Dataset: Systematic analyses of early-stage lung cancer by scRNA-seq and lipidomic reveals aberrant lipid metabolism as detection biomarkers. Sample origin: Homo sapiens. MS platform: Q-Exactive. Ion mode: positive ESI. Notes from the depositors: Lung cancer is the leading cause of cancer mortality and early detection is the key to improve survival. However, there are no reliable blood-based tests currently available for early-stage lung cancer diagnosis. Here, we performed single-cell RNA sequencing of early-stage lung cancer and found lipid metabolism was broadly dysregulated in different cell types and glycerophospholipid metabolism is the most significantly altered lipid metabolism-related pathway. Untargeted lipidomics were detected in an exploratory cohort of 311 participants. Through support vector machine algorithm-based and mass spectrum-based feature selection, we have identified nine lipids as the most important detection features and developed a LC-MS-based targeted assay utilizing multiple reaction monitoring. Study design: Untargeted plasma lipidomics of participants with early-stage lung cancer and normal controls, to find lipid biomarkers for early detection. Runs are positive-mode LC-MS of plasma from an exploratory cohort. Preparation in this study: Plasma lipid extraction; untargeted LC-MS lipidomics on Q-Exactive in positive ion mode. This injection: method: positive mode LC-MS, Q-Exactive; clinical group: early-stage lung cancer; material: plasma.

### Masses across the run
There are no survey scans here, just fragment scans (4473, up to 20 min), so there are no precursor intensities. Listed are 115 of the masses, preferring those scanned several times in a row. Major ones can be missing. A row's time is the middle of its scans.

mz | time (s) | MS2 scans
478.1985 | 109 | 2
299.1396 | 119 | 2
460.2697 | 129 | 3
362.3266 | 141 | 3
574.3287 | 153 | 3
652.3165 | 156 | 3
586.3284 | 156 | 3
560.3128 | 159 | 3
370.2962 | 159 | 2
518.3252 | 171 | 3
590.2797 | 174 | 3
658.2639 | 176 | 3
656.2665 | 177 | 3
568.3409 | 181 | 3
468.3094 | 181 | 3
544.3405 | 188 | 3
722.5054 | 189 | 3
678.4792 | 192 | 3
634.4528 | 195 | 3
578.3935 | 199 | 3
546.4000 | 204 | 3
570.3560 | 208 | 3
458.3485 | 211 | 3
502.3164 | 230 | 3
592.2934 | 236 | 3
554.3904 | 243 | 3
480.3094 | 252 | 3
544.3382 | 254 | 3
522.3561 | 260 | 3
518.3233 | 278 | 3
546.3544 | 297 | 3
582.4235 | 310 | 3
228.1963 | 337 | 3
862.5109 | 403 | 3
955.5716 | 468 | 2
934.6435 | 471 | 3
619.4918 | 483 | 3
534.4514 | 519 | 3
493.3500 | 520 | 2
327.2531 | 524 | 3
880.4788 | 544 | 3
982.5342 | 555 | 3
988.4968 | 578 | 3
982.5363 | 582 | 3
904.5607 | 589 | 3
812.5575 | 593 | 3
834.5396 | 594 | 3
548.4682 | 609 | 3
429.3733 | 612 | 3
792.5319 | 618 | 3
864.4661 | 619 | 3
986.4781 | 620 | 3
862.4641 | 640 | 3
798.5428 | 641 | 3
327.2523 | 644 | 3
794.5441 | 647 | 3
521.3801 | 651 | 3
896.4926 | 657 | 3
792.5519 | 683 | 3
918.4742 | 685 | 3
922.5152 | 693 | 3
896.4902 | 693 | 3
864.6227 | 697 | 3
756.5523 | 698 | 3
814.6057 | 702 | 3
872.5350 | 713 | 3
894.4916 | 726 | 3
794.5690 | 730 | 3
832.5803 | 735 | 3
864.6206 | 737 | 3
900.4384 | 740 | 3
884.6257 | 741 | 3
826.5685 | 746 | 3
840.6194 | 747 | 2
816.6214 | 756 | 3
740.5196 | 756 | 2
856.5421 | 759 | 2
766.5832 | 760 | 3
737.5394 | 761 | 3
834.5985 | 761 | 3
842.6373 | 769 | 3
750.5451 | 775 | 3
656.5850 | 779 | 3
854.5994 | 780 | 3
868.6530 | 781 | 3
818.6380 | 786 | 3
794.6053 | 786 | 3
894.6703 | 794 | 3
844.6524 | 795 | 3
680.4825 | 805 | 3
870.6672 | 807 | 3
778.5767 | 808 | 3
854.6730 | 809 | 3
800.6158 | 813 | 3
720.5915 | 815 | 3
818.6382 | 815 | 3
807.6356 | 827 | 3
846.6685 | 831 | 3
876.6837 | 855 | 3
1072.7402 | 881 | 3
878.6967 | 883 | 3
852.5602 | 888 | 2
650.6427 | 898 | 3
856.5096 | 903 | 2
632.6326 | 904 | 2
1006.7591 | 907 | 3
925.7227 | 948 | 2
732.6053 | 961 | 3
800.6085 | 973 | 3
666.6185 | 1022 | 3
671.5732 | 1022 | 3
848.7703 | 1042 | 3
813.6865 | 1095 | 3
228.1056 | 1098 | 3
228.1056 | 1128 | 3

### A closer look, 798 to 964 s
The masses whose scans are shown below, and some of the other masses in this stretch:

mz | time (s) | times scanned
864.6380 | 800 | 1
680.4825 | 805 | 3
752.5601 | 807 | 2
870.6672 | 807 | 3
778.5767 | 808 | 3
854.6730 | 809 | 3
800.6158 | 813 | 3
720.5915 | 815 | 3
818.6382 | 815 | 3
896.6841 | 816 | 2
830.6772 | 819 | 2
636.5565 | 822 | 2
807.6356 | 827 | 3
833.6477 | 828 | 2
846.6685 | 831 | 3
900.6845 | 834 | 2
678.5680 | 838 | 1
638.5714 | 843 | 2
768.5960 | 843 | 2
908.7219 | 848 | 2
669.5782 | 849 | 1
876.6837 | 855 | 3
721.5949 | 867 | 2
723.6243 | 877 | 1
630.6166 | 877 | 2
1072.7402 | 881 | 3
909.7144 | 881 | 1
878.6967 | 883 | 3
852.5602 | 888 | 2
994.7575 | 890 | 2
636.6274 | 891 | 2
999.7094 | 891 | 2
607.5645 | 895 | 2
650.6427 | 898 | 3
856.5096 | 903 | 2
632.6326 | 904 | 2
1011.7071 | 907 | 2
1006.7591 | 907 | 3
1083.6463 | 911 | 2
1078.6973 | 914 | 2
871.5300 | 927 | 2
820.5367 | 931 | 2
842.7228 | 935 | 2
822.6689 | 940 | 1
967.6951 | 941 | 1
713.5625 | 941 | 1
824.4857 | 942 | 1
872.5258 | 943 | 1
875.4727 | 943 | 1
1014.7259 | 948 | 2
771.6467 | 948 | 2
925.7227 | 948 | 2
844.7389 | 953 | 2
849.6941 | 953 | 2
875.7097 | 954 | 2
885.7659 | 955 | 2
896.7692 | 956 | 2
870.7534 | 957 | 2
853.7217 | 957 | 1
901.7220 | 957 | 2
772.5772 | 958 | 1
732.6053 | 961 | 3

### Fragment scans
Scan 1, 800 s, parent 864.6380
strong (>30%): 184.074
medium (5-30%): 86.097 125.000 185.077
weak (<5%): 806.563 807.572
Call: Probably PC 42:6, C50H88NO8P, as [M+H]+. What was isolated is the M+2 isotope of that ion. Confidence 0.77.

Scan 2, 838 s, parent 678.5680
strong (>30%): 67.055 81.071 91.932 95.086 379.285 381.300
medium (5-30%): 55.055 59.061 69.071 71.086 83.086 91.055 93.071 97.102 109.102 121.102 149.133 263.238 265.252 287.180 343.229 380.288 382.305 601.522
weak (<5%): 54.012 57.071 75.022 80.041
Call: Best ion formula, uncertain: C41H76NO6+.
Assigned peaks:
m/z 55.055 C4H7+
m/z 57.071 C4H9+
m/z 67.055 C5H7+
m/z 69.071 C5H9+
m/z 71.086 C5H11+
m/z 81.071 C6H9+
m/z 83.086 C6H11+
m/z 91.055 C7H7+
m/z 93.071 C7H9+
m/z 95.086 C7H11+
m/z 97.102 C7H13+
m/z 109.102 C8H13+
m/z 121.102 C9H13+
m/z 149.133 C11H17+
m/z 263.238 C18H31O+
m/z 287.180 C22H23+
m/z 343.229 C22H31O3+
m/z 379.285 C23H39O4+
m/z 381.300 C23H41O4+
m/z 601.522 C39H69O4+ (loss of C2H7NO2)

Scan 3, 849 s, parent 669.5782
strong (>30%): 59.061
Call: Ion formula C39H77N2O6+; adduct and structure open. This ion alone may not settle the call. Confidence 0.95.
Assigned peaks:
m/z 59.061 C2H7N2+

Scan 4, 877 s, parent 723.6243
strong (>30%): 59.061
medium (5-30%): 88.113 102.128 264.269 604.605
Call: Ion formula C43H83N2O6+; adduct and structure open. This ion alone may not settle the call. Confidence 0.91.
Assigned peaks:
m/z 59.061 C2H7N2+
m/z 88.113 C5H14N+
m/z 102.128 C6H16N+
m/z 264.269 C18H34N+
m/z 604.605 C40H78NO2+

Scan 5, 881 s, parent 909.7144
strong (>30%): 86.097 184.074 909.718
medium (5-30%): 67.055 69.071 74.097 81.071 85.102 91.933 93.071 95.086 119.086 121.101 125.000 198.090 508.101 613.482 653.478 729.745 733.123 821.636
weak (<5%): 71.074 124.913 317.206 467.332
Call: By mass alone: 121.101 C9H13+, 119.086 C9H11+, 95.086 C7H11+, 93.071 C7H9+, 86.097 C5H12N+, 85.102 C6H13+, 81.071 C6H9+, 74.097 C4H12N+, 69.071 C5H9+, 67.055 C5H7+.

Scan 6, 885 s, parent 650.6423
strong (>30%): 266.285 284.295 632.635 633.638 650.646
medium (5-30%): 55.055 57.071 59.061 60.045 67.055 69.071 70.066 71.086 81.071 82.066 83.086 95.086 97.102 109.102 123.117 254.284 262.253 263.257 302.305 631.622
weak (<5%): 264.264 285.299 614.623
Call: C42H84NO3+; most likely C42H83NO3 as [M+H]+. No structure assigned. Confidence 0.97. Likely class: Sphingolipids.
Assigned peaks:
m/z 55.055 C4H7+
m/z 57.071 C4H9+
m/z 60.045 C2H6NO+
m/z 67.055 C5H7+
m/z 69.071 C5H9+
m/z 70.066 C4H8N+
m/z 71.086 C5H11+
m/z 81.071 C6H9+
m/z 82.066 C5H8N+
m/z 83.086 C6H11+
m/z 95.086 C7H11+
m/z 97.102 C7H13+
m/z 109.102 C8H13+
m/z 123.117 C9H15+
m/z 254.284 C17H36N+
m/z 262.253 C18H32N+
m/z 266.285 C18H36N+
m/z 284.295 C18H38NO+
m/z 614.623 C42H80NO+ (loss of 2 H2O)
m/z 632.635 C42H82NO2+ (loss of H2O)
m/z 650.646 C42H84NO3+ precursor

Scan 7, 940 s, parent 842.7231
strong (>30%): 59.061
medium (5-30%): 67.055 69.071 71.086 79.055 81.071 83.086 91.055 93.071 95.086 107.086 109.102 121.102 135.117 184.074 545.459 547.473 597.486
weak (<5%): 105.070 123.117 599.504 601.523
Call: Best ion formula, uncertain: C53H96NO6+. Confidence 0.81.
Assigned peaks:
m/z 67.055 C5H7+
m/z 69.071 C5H9+
m/z 71.086 C5H11+
m/z 79.055 C6H7+
m/z 81.071 C6H9+
m/z 83.086 C6H11+
m/z 91.055 C7H7+
m/z 93.071 C7H9+
m/z 95.086 C7H11+
m/z 105.070 C8H9+
m/z 107.086 C8H11+
m/z 109.102 C8H13+
m/z 121.102 C9H13+
m/z 123.117 C9H15+
m/z 135.117 C10H15+
m/z 545.459 C35H61O4+
m/z 547.473 C35H63O4+
m/z 599.504 C39H67O4+
m/z 601.523 C39H69O4+

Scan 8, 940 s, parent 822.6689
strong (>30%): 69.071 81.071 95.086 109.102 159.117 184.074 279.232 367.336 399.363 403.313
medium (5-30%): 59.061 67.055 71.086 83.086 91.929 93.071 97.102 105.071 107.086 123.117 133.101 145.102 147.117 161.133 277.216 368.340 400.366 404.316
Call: By mass alone: 161.133 C12H17+, 159.117 C12H15+, 147.117 C11H15+, 145.102 C11H13+, 133.101 C10H13+, 123.117 C9H15+, 109.102 C8H13+, 107.086 C8H11+, 105.071 C8H9+, 97.102 C7H13+, 95.086 C7H11+, 93.071 C7H9+, 83.086 C6H11+, 81.071 C6H9+, 71.086 C5H11+, 69.071 C5H9+, 67.055 C5H7+, 59.061 C2H7N2+.

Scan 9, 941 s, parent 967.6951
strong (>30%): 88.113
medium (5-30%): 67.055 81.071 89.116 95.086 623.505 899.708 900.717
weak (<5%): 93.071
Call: By mass alone: 95.086 C7H11+, 88.113 C5H14N+, 81.071 C6H9+, 67.055 C5H7+.

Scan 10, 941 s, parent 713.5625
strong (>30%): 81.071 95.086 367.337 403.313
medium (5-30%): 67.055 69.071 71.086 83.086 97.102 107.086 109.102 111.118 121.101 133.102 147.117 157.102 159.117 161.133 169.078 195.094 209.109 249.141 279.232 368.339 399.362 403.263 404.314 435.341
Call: By mass alone: 161.133 C12H17+, 157.102 C12H13+, 133.102 C10H13+, 121.101 C9H13+, 111.118 C8H15+, 109.102 C8H13+, 107.086 C8H11+, 97.102 C7H13+, 95.086 C7H11+, 83.086 C6H11+, 81.071 C6H9+, 71.086 C5H11+, 69.071 C5H9+, 67.055 C5H7+.

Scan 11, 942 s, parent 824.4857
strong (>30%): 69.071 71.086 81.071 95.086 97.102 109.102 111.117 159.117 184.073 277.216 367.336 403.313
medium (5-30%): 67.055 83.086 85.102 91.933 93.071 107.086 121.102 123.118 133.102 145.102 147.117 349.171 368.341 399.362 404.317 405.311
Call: By mass alone: 159.117 C12H15+, 147.117 C11H15+, 145.102 C11H13+, 133.102 C10H13+, 123.118 C9H15+, 121.102 C9H13+, 111.117 C8H15+, 109.102 C8H13+, 107.086 C8H11+, 97.102 C7H13+, 95.086 C7H11+, 93.071 C7H9+, 85.102 C6H13+, 83.086 C6H11+, 81.071 C6H9+, 71.086 C5H11+, 69.071 C5H9+, 67.055 C5H7+.

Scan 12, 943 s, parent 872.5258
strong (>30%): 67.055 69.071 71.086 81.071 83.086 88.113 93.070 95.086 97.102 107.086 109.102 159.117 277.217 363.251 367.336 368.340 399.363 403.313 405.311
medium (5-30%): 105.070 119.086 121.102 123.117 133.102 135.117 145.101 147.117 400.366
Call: By mass alone: 159.117 C12H15+, 147.117 C11H15+, 145.101 C11H13+, 135.117 C10H15+, 133.102 C10H13+, 123.117 C9H15+, 121.102 C9H13+, 119.086 C9H11+, 109.102 C8H13+, 107.086 C8H11+, 105.070 C8H9+, 97.102 C7H13+, 95.086 C7H11+, 93.070 C7H9+, 88.113 C5H14N+, 83.086 C6H11+, 81.071 C6H9+, 71.086 C5H11+, 69.071 C5H9+, 67.055 C5H7+.

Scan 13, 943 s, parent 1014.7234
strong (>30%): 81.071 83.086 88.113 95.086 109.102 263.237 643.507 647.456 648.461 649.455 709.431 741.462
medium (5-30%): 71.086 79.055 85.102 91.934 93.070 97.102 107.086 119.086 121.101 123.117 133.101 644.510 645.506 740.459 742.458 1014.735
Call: By mass alone: 123.117 C9H15+, 121.101 C9H13+, 119.086 C9H11+, 109.102 C8H13+, 107.086 C8H11+, 97.102 C7H13+, 95.086 C7H11+, 93.070 C7H9+, 88.113 C5H14N+, 85.102 C6H13+, 83.086 C6H11+, 81.071 C6H9+, 79.055 C6H7+, 71.086 C5H11+.

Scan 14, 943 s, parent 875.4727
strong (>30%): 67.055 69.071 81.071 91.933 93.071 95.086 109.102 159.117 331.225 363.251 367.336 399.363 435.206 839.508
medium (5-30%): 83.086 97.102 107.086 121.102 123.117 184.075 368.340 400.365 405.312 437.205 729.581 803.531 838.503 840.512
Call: By mass alone: 123.117 C9H15+, 121.102 C9H13+, 109.102 C8H13+, 107.086 C8H11+, 97.102 C7H13+, 95.086 C7H11+, 93.071 C7H9+, 83.086 C6H11+, 81.071 C6H9+, 69.071 C5H9+, 67.055 C5H7+.

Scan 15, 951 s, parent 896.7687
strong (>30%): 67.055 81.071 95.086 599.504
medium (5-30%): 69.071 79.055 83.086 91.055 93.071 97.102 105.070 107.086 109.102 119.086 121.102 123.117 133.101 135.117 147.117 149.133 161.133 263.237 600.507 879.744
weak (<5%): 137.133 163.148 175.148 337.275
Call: [M+NH4]+ of TG 54:6, C57H98O6 (rule-based lipid annotation).
Assigned peaks:
m/z 67.055 C5H7+
m/z 69.071 C5H9+
m/z 79.055 C6H7+
m/z 81.071 C6H9+
m/z 83.086 C6H11+
m/z 91.055 C7H7+
m/z 93.071 C7H9+
m/z 95.086 C7H11+
m/z 97.102 C7H13+
m/z 105.070 C8H9+
m/z 107.086 C8H11+
m/z 109.102 C8H13+
m/z 119.086 C9H11+
m/z 121.102 C9H13+
m/z 123.117 C9H15+
m/z 133.101 C10H13+
m/z 135.117 C10H15+
m/z 137.133 C10H17+
m/z 147.117 C11H15+
m/z 149.133 C11H17+
m/z 161.133 C12H17+
m/z 163.148 C12H19+
m/z 175.148 C13H19+
m/z 263.237 C18H31O+
m/z 337.275 C21H37O3+
m/z 599.504 C39H67O4+
m/z 879.744 C57H99O6+ (loss of NH3)

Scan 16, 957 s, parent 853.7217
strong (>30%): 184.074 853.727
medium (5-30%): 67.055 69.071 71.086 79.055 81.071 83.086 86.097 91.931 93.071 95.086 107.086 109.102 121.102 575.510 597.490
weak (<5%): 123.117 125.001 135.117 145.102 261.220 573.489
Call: By mass alone: 121.102 C9H13+, 109.102 C8H13+, 107.086 C8H11+, 95.086 C7H11+, 93.071 C7H9+, 86.097 C5H12N+, 83.086 C6H11+, 81.071 C6H9+, 79.055 C6H7+, 71.086 C5H11+, 69.071 C5H9+, 67.055 C5H7+.

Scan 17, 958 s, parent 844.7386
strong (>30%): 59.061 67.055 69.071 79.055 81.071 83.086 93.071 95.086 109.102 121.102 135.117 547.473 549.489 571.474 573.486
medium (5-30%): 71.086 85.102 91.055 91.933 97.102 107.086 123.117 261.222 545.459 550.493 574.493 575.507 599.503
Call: triacylglycerol; TG 50:4; C53H94O6; [M+NH4]+.
Assigned peaks:
m/z 67.055 C5H7+
m/z 69.071 C5H9+
m/z 71.086 C5H11+
m/z 79.055 C6H7+
m/z 81.071 C6H9+
m/z 83.086 C6H11+
m/z 85.102 C6H13+
m/z 91.055 C7H7+
m/z 93.071 C7H9+
m/z 95.086 C7H11+
m/z 97.102 C7H13+
m/z 107.086 C8H11+
m/z 109.102 C8H13+
m/z 121.102 C9H13+
m/z 123.117 C9H15+
m/z 135.117 C10H15+
m/z 261.222 C18H29O+
m/z 545.459 C35H61O4+
m/z 547.473 C35H63O4+
m/z 549.489 C35H65O4+
m/z 571.474 C37H63O4+
m/z 575.507 C37H67O4+
m/z 599.503 C39H67O4+

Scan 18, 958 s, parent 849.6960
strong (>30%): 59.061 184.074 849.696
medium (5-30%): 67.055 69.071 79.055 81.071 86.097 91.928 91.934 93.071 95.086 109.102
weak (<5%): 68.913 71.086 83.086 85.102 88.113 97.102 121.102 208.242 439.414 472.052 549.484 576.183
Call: Appears at about the same time as scan 17, and together they fit one molecule, C53H94O6, as [M+NH4]+ there and [M+Na]+ here. Without that clue: By mass alone: 121.102 C9H13+, 109.102 C8H13+, 97.102 C7H13+, 95.086 C7H11+, 93.071 C7H9+, 88.113 C5H14N+, 86.097 C5H12N+, 85.102 C6H13+, 81.071 C6H9+, 79.055 C6H7+, 71.086 C5H11+, 69.071 C5H9+, 67.055 C5H7+, 59.061 C2H7N2+.

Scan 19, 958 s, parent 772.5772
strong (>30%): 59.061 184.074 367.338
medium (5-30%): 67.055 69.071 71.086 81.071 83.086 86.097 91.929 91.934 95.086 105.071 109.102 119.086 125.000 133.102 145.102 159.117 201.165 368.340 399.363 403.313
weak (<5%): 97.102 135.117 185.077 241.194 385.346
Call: By mass alone: 159.117 C12H15+, 145.102 C11H13+, 133.102 C10H13+, 119.086 C9H11+, 109.102 C8H13+, 105.071 C8H9+, 95.086 C7H11+, 86.097 C5H12N+, 83.086 C6H11+, 81.071 C6H9+, 71.086 C5H11+, 69.071 C5H9+, 67.055 C5H7+, 59.061 C2H7N2+.

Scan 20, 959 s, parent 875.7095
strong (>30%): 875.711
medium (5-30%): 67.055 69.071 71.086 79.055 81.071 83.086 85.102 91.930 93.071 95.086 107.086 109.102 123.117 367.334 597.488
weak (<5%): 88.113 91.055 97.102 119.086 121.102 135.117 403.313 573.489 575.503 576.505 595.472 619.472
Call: Best ion formula, uncertain: C55H96NaO6+.
Assigned peaks:
m/z 67.055 C5H7+
m/z 69.071 C5H9+
m/z 71.086 C5H11+
m/z 79.055 C6H7+
m/z 81.071 C6H9+
m/z 83.086 C6H11+
m/z 85.102 C6H13+
m/z 91.055 C7H7+
m/z 93.071 C7H9+
m/z 95.086 C7H11+
m/z 97.102 C7H13+
m/z 107.086 C8H11+
m/z 109.102 C8H13+
m/z 119.086 C9H11+
m/z 121.102 C9H13+
m/z 123.117 C9H15+
m/z 135.117 C10H15+
m/z 619.472 C39H64NaO4+
m/z 875.711 C55H96NaO6+ precursor

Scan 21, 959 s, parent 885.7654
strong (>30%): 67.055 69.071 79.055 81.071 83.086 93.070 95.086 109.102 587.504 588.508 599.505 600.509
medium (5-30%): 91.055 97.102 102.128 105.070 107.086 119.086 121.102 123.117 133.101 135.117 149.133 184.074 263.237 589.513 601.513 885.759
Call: Best ion formula, uncertain: C55H101N2O6+. This ion alone may not settle the call. Confidence 0.85.
Assigned peaks:
m/z 67.055 C5H7+
m/z 69.071 C5H9+
m/z 79.055 C6H7+
m/z 81.071 C6H9+
m/z 83.086 C6H11+
m/z 91.055 C7H7+
m/z 93.070 C7H9+
m/z 95.086 C7H11+
m/z 97.102 C7H13+
m/z 102.128 C6H16N+
m/z 105.070 C8H9+
m/z 107.086 C8H11+
m/z 109.102 C8H13+
m/z 119.086 C9H11+
m/z 121.102 C9H13+
m/z 123.117 C9H15+
m/z 133.101 C10H13+
m/z 135.117 C10H15+
m/z 149.133 C11H17+
m/z 263.237 C18H31O+

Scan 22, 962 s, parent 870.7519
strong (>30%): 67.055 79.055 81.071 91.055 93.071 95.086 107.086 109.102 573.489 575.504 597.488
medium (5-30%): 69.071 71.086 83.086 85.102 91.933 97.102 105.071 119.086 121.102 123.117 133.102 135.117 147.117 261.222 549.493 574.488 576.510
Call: Lipid: TG 52:5 (C55H96O6, [M+NH4]+).
Assigned peaks:
m/z 67.055 C5H7+
m/z 69.071 C5H9+
m/z 71.086 C5H11+
m/z 79.055 C6H7+
m/z 81.071 C6H9+
m/z 83.086 C6H11+
m/z 85.102 C6H13+
m/z 91.055 C7H7+
m/z 93.071 C7H9+
m/z 95.086 C7H11+
m/z 97.102 C7H13+
m/z 105.071 C8H9+
m/z 107.086 C8H11+
m/z 109.102 C8H13+
m/z 119.086 C9H11+
m/z 121.102 C9H13+
m/z 123.117 C9H15+
m/z 133.102 C10H13+
m/z 135.117 C10H15+
m/z 147.117 C11H15+
m/z 261.222 C18H29O+
m/z 549.493 C35H65O4+
m/z 573.489 C37H65O4+
m/z 574.488 C36H64NO4+
m/z 575.504 C37H67O4+
m/z 597.488 C39H65O4+

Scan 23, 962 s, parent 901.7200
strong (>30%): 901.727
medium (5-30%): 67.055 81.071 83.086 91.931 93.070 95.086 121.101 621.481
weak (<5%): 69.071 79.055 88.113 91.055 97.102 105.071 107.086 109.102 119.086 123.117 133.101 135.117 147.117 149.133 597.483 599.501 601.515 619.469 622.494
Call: Elutes with scan 15, and the two masses fit one molecule, C57H98O6, as [M+NH4]+ there and [M+Na]+ here. That would make the ion C57H98NaO6+.
Assigned peaks:
m/z 67.055 C5H7+
m/z 69.071 C5H9+
m/z 79.055 C6H7+
m/z 81.071 C6H9+
m/z 83.086 C6H11+
m/z 91.055 C7H7+
m/z 93.070 C7H9+
m/z 95.086 C7H11+
m/z 97.102 C7H13+
m/z 105.071 C8H9+
m/z 107.086 C8H11+
m/z 109.102 C8H13+
m/z 119.086 C9H11+
m/z 121.101 C9H13+
m/z 123.117 C9H15+
m/z 133.101 C10H13+
m/z 135.117 C10H15+
m/z 147.117 C11H15+
m/z 149.133 C11H17+
m/z 599.501 C37H68NaO4+
m/z 619.469 C39H64NaO4+
m/z 901.727 C57H98NaO6+ precursor

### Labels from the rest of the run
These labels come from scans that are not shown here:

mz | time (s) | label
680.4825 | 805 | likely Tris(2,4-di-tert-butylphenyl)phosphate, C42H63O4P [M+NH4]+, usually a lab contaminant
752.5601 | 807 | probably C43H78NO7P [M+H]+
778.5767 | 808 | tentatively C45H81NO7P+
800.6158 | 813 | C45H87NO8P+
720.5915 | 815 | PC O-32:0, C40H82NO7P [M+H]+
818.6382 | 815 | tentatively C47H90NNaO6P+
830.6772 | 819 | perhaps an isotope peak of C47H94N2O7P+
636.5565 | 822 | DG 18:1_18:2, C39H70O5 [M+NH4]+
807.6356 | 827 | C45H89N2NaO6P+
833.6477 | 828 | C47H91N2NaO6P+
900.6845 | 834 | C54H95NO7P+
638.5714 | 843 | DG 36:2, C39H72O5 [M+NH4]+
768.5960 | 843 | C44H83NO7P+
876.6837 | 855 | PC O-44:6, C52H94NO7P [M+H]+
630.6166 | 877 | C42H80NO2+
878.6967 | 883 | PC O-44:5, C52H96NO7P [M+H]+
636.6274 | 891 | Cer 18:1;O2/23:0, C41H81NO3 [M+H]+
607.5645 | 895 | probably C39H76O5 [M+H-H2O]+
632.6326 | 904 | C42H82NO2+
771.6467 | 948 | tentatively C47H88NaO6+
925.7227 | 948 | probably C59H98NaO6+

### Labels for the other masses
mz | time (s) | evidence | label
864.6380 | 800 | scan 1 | perhaps an isotope peak of C50H89NO8P+
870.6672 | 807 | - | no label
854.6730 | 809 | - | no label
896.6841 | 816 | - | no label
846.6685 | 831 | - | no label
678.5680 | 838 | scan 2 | tentatively C41H76NO6+
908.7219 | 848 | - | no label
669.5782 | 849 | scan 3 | probably C39H77N2O6+
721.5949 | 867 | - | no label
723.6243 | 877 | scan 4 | probably C43H83N2O6+
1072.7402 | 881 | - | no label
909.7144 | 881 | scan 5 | no label
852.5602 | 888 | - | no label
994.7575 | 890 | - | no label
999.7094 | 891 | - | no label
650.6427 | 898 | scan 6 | probably C42H83NO3 [M+H]+
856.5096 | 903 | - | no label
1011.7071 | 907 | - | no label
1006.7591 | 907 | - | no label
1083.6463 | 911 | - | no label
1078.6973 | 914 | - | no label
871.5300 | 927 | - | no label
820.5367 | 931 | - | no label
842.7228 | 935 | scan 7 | tentatively C53H96NO6+
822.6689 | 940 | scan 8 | no label
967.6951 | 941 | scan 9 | no label
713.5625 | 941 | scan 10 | no label
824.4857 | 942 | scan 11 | no label
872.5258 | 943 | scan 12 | no label
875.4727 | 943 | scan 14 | no label
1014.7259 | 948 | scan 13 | no label
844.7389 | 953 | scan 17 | TG 50:4, C53H94O6 [M+NH4]+
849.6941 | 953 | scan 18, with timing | probably [M+Na]+ of the molecule that gives 844.7389 (TG 50:4)
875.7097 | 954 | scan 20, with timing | probably [M+Na]+ of the molecule that gives 870.7534 (TG 52:5)
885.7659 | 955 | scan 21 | tentatively C55H101N2O6+
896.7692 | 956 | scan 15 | TG 54:6, C57H98O6 [M+NH4]+
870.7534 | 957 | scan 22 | TG 52:5, C55H96O6 [M+NH4]+
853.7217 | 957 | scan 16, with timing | probably [M+H]+ of the molecule that gives 870.7534 (TG 52:5)
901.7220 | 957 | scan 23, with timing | probably [M+Na]+ of the molecule that gives 896.7692 (TG 54:6)
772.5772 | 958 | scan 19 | no label
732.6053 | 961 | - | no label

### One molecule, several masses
- At 953 s, 2 masses probably come from one molecule, TG 50:4 (C53H94O6): 844.7389 [M+NH4]+ and 849.6941 [M+Na]+.
- At 956 s, 2 masses probably come from one molecule, TG 54:6 (C57H98O6): 896.7692 [M+NH4]+ and 901.7220 [M+Na]+.
- At 957 s, 3 masses probably come from one molecule, TG 52:5 (C55H96O6): 870.7534 [M+NH4]+, 853.7217 [M+H]+ and 875.7097 [M+Na]+.